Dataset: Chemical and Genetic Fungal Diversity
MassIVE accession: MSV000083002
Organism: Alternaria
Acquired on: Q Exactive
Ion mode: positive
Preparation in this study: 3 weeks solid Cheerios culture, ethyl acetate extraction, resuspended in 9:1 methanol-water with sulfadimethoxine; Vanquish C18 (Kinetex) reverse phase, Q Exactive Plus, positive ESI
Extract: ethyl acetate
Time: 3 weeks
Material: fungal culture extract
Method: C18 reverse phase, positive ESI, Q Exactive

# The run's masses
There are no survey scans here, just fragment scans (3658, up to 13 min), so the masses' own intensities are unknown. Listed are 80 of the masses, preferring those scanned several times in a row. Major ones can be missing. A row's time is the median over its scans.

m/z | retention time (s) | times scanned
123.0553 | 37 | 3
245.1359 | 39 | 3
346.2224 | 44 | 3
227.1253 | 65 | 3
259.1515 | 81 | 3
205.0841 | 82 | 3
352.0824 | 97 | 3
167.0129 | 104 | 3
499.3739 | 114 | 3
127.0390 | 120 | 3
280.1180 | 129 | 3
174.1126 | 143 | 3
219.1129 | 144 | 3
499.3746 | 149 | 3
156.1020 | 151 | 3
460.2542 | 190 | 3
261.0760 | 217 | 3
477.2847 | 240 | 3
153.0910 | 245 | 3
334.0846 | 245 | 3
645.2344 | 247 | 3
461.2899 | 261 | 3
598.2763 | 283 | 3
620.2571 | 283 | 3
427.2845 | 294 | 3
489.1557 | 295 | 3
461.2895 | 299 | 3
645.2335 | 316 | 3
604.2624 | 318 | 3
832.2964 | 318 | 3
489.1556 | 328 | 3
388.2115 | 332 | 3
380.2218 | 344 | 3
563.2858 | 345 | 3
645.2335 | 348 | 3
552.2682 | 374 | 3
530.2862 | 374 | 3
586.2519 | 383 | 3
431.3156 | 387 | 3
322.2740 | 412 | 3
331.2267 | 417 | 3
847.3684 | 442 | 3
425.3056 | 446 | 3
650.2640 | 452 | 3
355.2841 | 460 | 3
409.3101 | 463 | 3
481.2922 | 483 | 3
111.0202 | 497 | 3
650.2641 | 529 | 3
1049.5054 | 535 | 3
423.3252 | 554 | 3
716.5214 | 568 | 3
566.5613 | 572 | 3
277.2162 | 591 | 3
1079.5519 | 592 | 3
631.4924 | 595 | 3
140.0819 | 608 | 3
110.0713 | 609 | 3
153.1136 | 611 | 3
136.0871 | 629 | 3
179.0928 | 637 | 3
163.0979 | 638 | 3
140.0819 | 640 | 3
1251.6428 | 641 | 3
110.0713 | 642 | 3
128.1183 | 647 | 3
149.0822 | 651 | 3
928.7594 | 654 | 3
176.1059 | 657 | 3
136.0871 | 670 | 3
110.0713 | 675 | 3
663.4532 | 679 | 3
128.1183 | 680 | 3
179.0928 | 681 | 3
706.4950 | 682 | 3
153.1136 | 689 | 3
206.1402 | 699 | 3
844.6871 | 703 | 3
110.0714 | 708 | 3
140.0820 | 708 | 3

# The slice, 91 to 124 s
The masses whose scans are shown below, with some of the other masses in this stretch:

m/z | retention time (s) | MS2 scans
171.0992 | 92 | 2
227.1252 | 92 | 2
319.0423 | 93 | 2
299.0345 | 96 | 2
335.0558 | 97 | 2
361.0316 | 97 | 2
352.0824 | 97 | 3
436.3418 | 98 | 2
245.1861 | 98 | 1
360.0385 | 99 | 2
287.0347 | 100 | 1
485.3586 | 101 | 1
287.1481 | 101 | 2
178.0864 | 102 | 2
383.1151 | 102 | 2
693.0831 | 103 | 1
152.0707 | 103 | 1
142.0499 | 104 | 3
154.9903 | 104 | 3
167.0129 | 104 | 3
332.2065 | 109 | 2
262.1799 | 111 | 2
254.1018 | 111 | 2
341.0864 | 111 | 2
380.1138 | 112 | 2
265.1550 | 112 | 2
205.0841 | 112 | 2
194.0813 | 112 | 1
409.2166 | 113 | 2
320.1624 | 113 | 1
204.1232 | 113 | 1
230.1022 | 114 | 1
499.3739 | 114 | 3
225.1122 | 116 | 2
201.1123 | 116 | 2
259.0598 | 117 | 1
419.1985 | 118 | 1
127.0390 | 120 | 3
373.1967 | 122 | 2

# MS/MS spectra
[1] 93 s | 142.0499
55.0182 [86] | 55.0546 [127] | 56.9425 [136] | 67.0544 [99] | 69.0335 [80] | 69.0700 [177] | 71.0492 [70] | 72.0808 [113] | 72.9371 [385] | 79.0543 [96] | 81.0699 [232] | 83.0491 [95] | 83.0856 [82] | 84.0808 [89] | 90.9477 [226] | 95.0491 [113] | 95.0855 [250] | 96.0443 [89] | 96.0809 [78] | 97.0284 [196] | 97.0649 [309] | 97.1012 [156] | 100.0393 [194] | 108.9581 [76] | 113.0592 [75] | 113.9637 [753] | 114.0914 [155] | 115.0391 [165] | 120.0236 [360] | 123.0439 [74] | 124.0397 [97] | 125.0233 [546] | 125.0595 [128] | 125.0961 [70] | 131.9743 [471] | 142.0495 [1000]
The ion is C6H8NO3+. A better scan would help confirm this.

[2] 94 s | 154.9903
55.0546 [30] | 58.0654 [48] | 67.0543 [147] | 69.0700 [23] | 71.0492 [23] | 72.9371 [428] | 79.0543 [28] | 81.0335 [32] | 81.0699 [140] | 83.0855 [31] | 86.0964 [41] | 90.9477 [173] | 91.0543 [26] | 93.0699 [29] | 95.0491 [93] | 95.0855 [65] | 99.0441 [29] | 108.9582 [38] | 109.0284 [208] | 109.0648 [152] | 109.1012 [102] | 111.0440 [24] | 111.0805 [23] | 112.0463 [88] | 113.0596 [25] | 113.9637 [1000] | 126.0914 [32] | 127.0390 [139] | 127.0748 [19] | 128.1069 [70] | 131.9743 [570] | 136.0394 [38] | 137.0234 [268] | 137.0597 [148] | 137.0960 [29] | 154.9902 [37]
Likely iron adduct ion: FeC4H7N2O+. Confidence 0.93.

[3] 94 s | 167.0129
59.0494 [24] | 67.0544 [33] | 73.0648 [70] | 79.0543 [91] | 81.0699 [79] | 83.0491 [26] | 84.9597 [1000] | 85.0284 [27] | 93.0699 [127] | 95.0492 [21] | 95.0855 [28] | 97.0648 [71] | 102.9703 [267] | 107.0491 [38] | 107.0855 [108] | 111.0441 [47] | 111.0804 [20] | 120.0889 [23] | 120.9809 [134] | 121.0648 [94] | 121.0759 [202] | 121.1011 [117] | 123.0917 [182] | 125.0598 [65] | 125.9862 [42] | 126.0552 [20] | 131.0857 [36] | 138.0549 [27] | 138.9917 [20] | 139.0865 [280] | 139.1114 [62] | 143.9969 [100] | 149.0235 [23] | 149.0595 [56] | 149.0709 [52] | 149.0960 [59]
Likely inorganic or metal-containing ion. A better scan would help confirm this. Confidence 0.78.

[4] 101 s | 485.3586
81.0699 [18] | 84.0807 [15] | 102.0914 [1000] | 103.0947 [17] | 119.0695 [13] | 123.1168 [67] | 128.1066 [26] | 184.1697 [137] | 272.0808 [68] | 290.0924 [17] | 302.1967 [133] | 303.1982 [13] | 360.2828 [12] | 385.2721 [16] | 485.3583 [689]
Likely CC1(C)CC(OC(=O)CCC(=O)OC2CC(C)(C)N(CCO)C(C)(C)C2)CC(C)(C)N1CCO (C26H48N2O6, [M+H]+). Confidence 0.72.
Possible structures for C26H48N2O6 [M+H]+ (probability): CC1(C)CC(OC(=O)CCC(=O)OC2CC(C)(C)N(CCO)C(C)(C)C2)CC(C)(C)N1CCO, p=72% | CCON1C(C)(C)CC(OC(=O)CCC(=O)OC2CC(C)(C)N(OCC)C(C)(C)C2)CC1(C)C, p=4% | other, p=24%
Peak assignments: 102.0914 C5H12NO+ | 123.1168 C9H15+ | 184.1697 C11H22NO+ (piece *C1CC(C)(C)N(CCO)C(C)(C)C1) | 302.1967 C15H28NO5+ (piece *OC(=O)CCC(=O)OC1CC(C)(C)N(CCO)C(C)(C)C1) | 485.3583 precursor

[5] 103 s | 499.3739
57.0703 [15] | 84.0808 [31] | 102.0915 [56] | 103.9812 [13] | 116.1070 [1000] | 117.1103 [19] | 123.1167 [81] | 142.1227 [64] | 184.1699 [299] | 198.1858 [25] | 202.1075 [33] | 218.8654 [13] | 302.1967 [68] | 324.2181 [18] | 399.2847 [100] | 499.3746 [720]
C27H51N2O6+; most likely C27H50N2O6 as [M+H]+. No structure assigned. Confidence 0.94.
Peak assignments: 102.0915 C5H12NO+ | 116.1070 C6H14NO+ | 123.1167 C9H15+ | 142.1227 C8H16NO+ | 184.1699 C11H22NO+ | 302.1967 C15H28NO5+ (loss of C12H23NO) | 399.2847 C21H39N2O5+ (loss of C6H12O) | 499.3746 precursor

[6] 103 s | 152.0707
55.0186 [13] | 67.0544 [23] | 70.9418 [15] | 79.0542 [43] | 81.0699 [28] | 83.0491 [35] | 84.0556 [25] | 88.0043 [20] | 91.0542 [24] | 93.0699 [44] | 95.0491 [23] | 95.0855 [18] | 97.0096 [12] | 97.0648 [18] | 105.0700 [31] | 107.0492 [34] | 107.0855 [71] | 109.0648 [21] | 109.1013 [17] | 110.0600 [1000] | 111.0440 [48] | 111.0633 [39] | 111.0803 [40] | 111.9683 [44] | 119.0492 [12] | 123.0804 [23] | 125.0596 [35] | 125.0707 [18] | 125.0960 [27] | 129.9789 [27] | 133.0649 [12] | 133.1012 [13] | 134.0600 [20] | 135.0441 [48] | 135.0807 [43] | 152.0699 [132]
The ion is C8H10NO2+. Confidence 1.00.
Peak assignments: 79.0542 C6H7+ (loss of C2H3NO2) | 93.0699 C7H9+ (loss of CHNO2) | 110.0600 C6H8NO+ (loss of C2H2O) | 111.0440 C6H7O2+ (loss of C2H3N) | 135.0441 C8H7O2+ (loss of NH3) | 152.0699 precursor

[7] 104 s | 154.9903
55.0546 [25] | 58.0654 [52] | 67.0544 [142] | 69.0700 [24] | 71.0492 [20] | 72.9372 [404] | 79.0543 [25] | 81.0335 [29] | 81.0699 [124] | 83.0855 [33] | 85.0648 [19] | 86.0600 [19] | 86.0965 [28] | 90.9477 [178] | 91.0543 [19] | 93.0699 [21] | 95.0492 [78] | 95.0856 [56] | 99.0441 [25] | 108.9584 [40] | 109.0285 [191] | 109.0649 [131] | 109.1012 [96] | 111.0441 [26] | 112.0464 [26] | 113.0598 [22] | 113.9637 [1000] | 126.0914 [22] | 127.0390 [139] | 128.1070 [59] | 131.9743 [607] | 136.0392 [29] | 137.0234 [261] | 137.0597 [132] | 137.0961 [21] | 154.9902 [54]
Likely iron adduct ion: FeC4H7N2O+. Confidence 0.93.

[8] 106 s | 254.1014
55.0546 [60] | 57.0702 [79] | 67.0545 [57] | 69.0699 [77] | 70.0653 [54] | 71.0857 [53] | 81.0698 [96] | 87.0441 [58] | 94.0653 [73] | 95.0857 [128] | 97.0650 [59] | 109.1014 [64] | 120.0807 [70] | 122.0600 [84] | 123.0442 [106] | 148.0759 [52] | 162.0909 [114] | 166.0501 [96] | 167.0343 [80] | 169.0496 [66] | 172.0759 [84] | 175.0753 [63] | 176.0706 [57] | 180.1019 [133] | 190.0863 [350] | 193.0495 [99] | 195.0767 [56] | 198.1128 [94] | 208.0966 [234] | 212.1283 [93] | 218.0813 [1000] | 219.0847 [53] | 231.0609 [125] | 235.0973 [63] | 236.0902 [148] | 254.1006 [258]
The ion is C12H16NO5+. Confidence 1.00.
Possible structures for C12H15NO5 [M+H]+ (probability): O=Cc1ccc2n1CC1(CC(O)C(O)CO1)OC2, p=12% | other, p=88%
Peak assignments: 55.0546 C4H7+ (loss of C8H9NO5) | 57.0702 C4H9+ (loss of C8H7NO5) | 67.0545 C5H7+ (loss of C7H9NO5) | 69.0699 C5H9+ (loss of C7H7NO5) | 70.0653 C4H8N+ (loss of C8H8O5) | 71.0857 C5H11+ (loss of C7H5NO5) | 81.0698 C6H9+ (loss of C6H7NO5) | 87.0441 C4H7O2+ (loss of C8H9NO3) | 94.0653 C6H8N+ (loss of C6H8O5) | 95.0857 C7H11+ (loss of C5H5NO5) | 97.0650 C6H9O+ (loss of C6H7NO4) | 109.1014 C8H13+ (loss of C4H3NO5) | 120.0807 C8H10N+ (loss of C4H6O5) | 122.0600 C7H8NO+ (loss of C5H8O4) | 123.0442 C7H7O2+ (loss of C5H9NO3) | 148.0759 C9H10NO+ (loss of C3H6O4) | 162.0909 C10H12NO+ (loss of C2H4O4) | 166.0501 C8H8NO3+ (loss of C4H8O2) | 167.0343 C8H7O4+ (loss of C4H9NO) | 169.0496 C8H9O4+ (loss of C4H7NO) | 172.0759 C11H10NO+ | 175.0753 C11H11O2+ (loss of CH5NO3) | 176.0706 C10H10NO2+ (loss of C2H6O3) | 180.1019 C10H14NO2+ (loss of C2H2O3) | 190.0863 C11H12NO2+ (loss of CH2O2 + H2O) | 193.0495 C10H9O4+ (loss of C2H7NO) | 198.1128 C10H16NO3+ (loss of C2O2) | 208.0966 C11H14NO3+ (loss of CH2O2) | 218.0813 C12H12NO3+ (loss of 2 H2O) | 254.1006 precursor

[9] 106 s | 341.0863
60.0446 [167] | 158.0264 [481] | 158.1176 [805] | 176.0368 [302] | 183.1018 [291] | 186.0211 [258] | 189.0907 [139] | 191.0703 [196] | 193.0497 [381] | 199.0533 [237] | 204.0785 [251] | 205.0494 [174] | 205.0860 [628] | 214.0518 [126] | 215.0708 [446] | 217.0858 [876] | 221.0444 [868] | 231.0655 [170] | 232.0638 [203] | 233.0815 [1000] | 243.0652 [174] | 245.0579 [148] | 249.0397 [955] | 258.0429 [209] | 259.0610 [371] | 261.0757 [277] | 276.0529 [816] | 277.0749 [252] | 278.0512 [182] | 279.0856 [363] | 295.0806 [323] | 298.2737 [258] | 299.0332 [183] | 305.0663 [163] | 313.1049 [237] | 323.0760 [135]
C15H17O9+; most likely C15H16O9 as [M+H]+. No structure assigned. Confidence 0.93.
Peak assignments: 189.0907 C12H13O2+ (loss of C3H4O7) | 191.0703 C11H11O3+ (loss of C4H6O6) | 193.0497 C10H9O4+ (loss of C5H8O5) | 204.0785 C12H12O3+• | 205.0494 C11H9O4+ (loss of C4H8O5) | 205.0860 C12H13O3+ (loss of C3H4O6) | 215.0708 C13H11O3+ (loss of C2H6O6) | 217.0858 C13H13O3+ (loss of C2H4O6) | 221.0444 C11H9O5+ (loss of C4H8O4) | 231.0655 C13H11O4+ (loss of C2H6O5) | 233.0815 C13H13O4+ (loss of C2H4O5) | 243.0652 C14H11O4+ | 249.0397 C12H9O6+ (loss of C3H8O3) | 259.0610 C14H11O5+ | 261.0757 C14H13O5+ (loss of CH4O4) | 279.0856 C14H15O6+ (loss of CH2O3) | 295.0806 C14H15O7+ (loss of CH2O2) | 305.0663 C15H13O7+ (loss of 2 H2O) | 323.0760 C15H15O8+ (loss of H2O)

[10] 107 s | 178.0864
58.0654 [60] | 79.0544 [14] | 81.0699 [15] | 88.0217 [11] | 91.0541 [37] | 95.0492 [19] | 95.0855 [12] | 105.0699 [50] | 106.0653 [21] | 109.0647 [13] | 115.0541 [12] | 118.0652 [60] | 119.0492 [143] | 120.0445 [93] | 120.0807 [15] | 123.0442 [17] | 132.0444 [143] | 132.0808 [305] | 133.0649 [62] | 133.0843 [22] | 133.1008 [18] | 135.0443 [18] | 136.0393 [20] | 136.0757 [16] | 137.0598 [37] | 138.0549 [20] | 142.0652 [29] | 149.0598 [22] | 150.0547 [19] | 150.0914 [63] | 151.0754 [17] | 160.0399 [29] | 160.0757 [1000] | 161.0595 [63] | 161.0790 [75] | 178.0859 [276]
The ion is C10H12NO2+. Confidence 1.00.
Possible structures for C10H11NO2 [M+H]+ (probability): 5-Hydroxytryptophol, OCCc1c[nH]c2ccc(O)cc12, p=11% | 2-(1H-indol-3-yl)ethane-1,1-diol, OC(O)Cc1c[nH]c2ccccc12, p=4% | other, p=85%
Peak assignments: 58.0654 C3H8N+ (loss of C7H4O2) | 105.0699 C8H9+ (loss of C2H3NO2) | 118.0652 C8H8N+ (loss of C2H4O2) | 119.0492 C8H7O+ (loss of C2H5NO) | 120.0445 C7H6NO+ (loss of C3H6O) | 132.0444 C8H6NO+ (loss of C2H6O) | 132.0808 C9H10N+ (loss of CH2O2) | 133.0649 C9H9O+ (loss of CH3NO) | 150.0914 C9H12NO+ (loss of CO) | 160.0757 C10H10NO+ (loss of H2O) | 161.0595 C10H9O2+ (loss of NH3) | 178.0859 precursor

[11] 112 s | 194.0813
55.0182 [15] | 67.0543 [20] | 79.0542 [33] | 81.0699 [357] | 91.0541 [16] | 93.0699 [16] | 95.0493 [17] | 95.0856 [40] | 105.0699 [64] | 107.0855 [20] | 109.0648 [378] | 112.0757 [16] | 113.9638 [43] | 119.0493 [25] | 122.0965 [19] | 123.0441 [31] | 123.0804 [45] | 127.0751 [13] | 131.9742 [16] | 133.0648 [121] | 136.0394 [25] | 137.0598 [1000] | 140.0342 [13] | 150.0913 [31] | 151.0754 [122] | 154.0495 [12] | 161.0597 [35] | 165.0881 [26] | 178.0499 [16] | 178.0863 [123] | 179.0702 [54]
The ion is C10H12NO3+. Confidence 0.96.
Peak assignments: 81.0699 C6H9+ (loss of C4H3NO3) | 105.0699 C8H9+ (loss of C2H3NO3) | 109.0648 C7H9O+ (loss of C3H3NO2) | 123.0804 C8H11O+ (loss of C2HNO2) | 133.0648 C9H9O+ (loss of CH3NO2) | 137.0598 C8H9O2+ (loss of C2H3NO) | 151.0754 C9H11O2+ (loss of HNCO)

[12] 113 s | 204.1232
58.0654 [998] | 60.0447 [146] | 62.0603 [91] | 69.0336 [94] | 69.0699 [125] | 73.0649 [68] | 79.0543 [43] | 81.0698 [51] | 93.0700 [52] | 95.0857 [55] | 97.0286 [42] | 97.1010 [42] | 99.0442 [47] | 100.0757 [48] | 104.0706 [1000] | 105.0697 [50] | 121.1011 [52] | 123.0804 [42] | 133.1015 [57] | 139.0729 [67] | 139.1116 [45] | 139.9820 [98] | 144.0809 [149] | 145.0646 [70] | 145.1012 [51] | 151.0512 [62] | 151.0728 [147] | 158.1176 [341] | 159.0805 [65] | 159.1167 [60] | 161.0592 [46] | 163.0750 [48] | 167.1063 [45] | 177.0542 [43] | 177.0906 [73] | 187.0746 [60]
The ion is C9H18NO4+. Confidence 0.98. Likely class: Carboxylic acids and derivatives.
Peak assignments: 58.0654 C3H8N+ (loss of C6H10O4) | 60.0447 C2H6NO+ (loss of C7H12O3) | 62.0603 C2H8NO+ (loss of C7H10O3) | 69.0336 C4H5O+ (loss of C5H13NO3) | 69.0699 C5H9+ (loss of C4H9NO4) | 73.0649 C4H9O+ (loss of C5H9NO3) | 79.0543 C6H7+ | 81.0698 C6H9+ (loss of C3H9NO4) | 93.0700 C7H9+ | 95.0857 C7H11+ (loss of C2H7NO4) | 97.0286 C5H5O2+ | 97.1010 C7H13+ (loss of C2H5NO4) | 99.0442 C5H7O2+ (loss of C4H11NO2) | 100.0757 C5H10NO+ (loss of C4H8O3) | 104.0706 C4H10NO2+ (loss of C5H8O2) | 105.0697 C8H9+ | 123.0804 C8H11O+ | 158.1176 C8H16NO2+ (loss of CH2O2)

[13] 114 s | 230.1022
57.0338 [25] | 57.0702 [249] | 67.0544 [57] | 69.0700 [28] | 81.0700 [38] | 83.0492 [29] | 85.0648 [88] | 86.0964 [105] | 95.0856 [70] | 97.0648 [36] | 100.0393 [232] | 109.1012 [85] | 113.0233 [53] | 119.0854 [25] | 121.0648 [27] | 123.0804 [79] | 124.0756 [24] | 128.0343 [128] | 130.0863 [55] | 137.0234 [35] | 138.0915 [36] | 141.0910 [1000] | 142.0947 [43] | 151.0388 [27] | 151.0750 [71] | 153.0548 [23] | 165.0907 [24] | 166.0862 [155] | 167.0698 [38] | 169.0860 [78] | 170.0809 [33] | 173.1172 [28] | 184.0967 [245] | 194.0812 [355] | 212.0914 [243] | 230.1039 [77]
C10H16NO5+; most likely C10H15NO5 as [M+H]+. No structure assigned. Confidence 0.82.
Peak assignments: 57.0702 C4H9+ (loss of C6H7NO5) | 67.0544 C5H7+ (loss of C5H9NO5) | 85.0648 C5H9O+ (loss of C5H7NO4) | 86.0964 C5H12N+ (loss of C5H4O5) | 95.0856 C7H11+ (loss of C3H5NO5) | 100.0393 C4H6NO2+ (loss of C6H10O3) | 109.1012 C8H13+ (loss of C2H3NO5) | 113.0233 C5H5O3+ (loss of C5H11NO2) | 123.0804 C8H11O+ (loss of C2H5NO4) | 128.0343 C5H6NO3+ (loss of C5H10O2) | 130.0863 C6H12NO2+ (loss of C4H4O3) | 141.0910 C8H13O2+ (loss of C2H3NO3) | 151.0750 C9H11O2+ (loss of CH5NO3) | 166.0862 C9H12NO2+ (loss of CH2O2 + H2O) | 169.0860 C9H13O3+ (loss of CH3NO2) | 184.0967 C9H14NO3+ (loss of CH2O2) | 194.0812 C10H12NO3+ (loss of 2 H2O) | 212.0914 C10H14NO4+ (loss of H2O) | 230.1039 precursor

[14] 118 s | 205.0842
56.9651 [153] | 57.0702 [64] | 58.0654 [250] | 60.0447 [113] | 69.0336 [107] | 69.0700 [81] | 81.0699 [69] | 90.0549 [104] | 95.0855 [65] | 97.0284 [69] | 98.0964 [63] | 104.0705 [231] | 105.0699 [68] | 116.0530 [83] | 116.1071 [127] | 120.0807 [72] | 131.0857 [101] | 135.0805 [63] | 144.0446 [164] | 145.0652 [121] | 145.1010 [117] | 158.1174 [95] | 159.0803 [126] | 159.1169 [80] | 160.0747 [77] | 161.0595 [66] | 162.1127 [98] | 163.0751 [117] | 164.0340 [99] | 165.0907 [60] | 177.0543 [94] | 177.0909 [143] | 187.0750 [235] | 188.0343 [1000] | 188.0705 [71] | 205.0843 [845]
Tentative composition C10H14NaO3+. Another ion of the same compound would help confirm this.

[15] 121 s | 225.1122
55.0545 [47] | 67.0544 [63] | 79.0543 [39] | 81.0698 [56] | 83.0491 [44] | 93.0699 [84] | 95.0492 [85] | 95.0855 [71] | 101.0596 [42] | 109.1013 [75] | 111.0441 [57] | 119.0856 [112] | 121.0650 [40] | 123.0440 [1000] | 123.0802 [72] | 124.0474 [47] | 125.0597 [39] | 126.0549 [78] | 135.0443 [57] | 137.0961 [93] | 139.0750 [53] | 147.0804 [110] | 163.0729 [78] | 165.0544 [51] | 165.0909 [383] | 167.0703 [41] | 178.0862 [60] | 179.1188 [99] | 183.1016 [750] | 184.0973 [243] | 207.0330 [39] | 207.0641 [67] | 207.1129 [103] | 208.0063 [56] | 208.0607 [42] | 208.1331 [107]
C12H17O4+; most likely C12H16O4 as [M+H]+. No structure assigned. Confidence 0.92.
Peak assignments: 55.0545 C4H7+ (loss of C8H10O4) | 67.0544 C5H7+ (loss of C7H10O4) | 81.0698 C6H9+ (loss of C6H8O4) | 83.0491 C5H7O+ (loss of C7H10O3) | 93.0699 C7H9+ (loss of C5H8O4) | 95.0492 C6H7O+ (loss of C6H10O3) | 95.0855 C7H11+ (loss of C5H6O4) | 101.0596 C5H9O2+ (loss of C7H8O2) | 109.1013 C8H13+ (loss of C4H4O4) | 111.0441 C6H7O2+ (loss of C6H10O2) | 119.0856 C9H11+ (loss of C3H6O4) | 123.0440 C7H7O2+ (loss of C5H10O2) | 123.0802 C8H11O+ (loss of C4H6O3) | 135.0443 C8H7O2+ (loss of C4H10O2) | 137.0961 C9H13O+ (loss of C3H4O3) | 139.0750 C8H11O2+ (loss of C4H6O2) | 147.0804 C10H11O+ (loss of C2H6O3) | 165.0544 C9H9O3+ (loss of C3H8O) | 165.0909 C10H13O2+ (loss of C2H4O2) | 167.0703 C9H11O3+ (loss of C3H6O) | 183.1016 C10H15O3+ (loss of C2H2O)

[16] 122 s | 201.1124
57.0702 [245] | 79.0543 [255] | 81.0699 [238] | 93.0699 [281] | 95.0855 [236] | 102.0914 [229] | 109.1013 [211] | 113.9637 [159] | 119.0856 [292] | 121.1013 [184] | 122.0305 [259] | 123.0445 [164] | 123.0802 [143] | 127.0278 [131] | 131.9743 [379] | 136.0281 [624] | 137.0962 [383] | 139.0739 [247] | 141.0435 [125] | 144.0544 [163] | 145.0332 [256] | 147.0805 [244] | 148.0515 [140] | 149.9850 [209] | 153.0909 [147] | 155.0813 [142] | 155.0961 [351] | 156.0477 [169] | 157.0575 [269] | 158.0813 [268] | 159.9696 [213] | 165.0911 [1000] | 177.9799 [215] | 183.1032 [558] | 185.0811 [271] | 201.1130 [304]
Neutral losses: 2 H2O to 165.0911, 3 H2O to 147.0805, CH2O2 + H2O to 137.0962. Small ions: 158.0813 C7H12NO3+, 155.0813 C7H11N2O2+, 137.0962 C9H13O+, 123.0802 C8H11O+, 121.1013 C9H13+, 109.1013 C8H13+, 95.0855 C7H11+, 93.0699 C7H9+, 81.0699 C6H9+, 79.0543 C6H7+, 57.0702 C4H9+.

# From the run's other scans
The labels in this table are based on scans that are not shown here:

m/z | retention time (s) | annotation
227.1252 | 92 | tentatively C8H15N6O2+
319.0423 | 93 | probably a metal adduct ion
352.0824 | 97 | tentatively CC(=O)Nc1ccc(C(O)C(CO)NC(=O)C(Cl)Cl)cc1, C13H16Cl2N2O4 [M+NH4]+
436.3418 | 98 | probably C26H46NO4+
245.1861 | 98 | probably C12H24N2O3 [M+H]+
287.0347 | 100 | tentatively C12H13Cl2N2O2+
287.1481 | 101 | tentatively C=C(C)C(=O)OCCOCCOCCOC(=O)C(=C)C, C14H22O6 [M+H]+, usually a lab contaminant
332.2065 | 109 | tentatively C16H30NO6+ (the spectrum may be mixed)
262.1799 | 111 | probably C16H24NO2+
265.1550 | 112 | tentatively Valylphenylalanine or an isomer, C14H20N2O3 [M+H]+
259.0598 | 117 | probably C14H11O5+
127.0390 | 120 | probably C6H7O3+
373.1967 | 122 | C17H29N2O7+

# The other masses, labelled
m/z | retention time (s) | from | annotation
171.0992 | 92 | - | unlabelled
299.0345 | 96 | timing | probably [M+H-2H2O]+ of the molecule that gives 352.0824 (tentatively CC(=O)Nc1ccc(C(O)C(CO)NC(=O)C(Cl)Cl)cc1)
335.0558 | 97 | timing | probably [M+H]+ of the molecule that gives 352.0824 (tentatively CC(=O)Nc1ccc(C(O)C(CO)NC(=O)C(Cl)Cl)cc1)
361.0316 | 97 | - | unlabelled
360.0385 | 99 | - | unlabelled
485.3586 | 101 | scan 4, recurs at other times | likely CC1(C)CC(OC(=O)CCC(=O)OC2CC(C)(C)N(CCO)C(C)(C)C2)CC(C)(C)N1CCO, C26H48N2O6 [M+H]+, usually a lab contaminant (perhaps background, or a peak's tail)
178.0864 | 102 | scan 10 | C10H12NO2+
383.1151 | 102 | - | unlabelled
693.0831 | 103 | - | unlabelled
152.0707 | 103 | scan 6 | C8H10NO2+
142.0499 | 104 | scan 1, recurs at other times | probably C6H8NO3+ (perhaps background, or a peak's tail)
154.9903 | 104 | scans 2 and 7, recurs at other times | probably an iron adduct ion (perhaps background, or a peak's tail)
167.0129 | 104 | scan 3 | probably an inorganic or metal-containing ion
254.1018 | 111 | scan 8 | C12H16NO5+
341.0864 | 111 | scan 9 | probably C15H16O9 [M+H]+
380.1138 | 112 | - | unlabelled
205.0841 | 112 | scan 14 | tentatively C10H14NaO3+
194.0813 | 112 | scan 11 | C10H12NO3+
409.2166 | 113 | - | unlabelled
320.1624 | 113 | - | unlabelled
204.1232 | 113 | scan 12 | C9H18NO4+
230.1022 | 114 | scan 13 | probably C10H15NO5 [M+H]+
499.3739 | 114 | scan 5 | probably C27H50N2O6 [M+H]+
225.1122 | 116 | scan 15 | probably C12H16O4 [M+H]+
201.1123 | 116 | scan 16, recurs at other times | unlabelled (perhaps background, or a peak's tail)
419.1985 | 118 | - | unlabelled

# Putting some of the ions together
- At 97 s, 3 masses probably come from one molecule, tentatively CC(=O)Nc1ccc(C(O)C(CO)NC(=O)C(Cl)Cl)cc1 (C13H16Cl2N2O4): 352.0824 [M+NH4]+, 335.0558 [M+H]+ and 299.0345 [M+H-2H2O]+.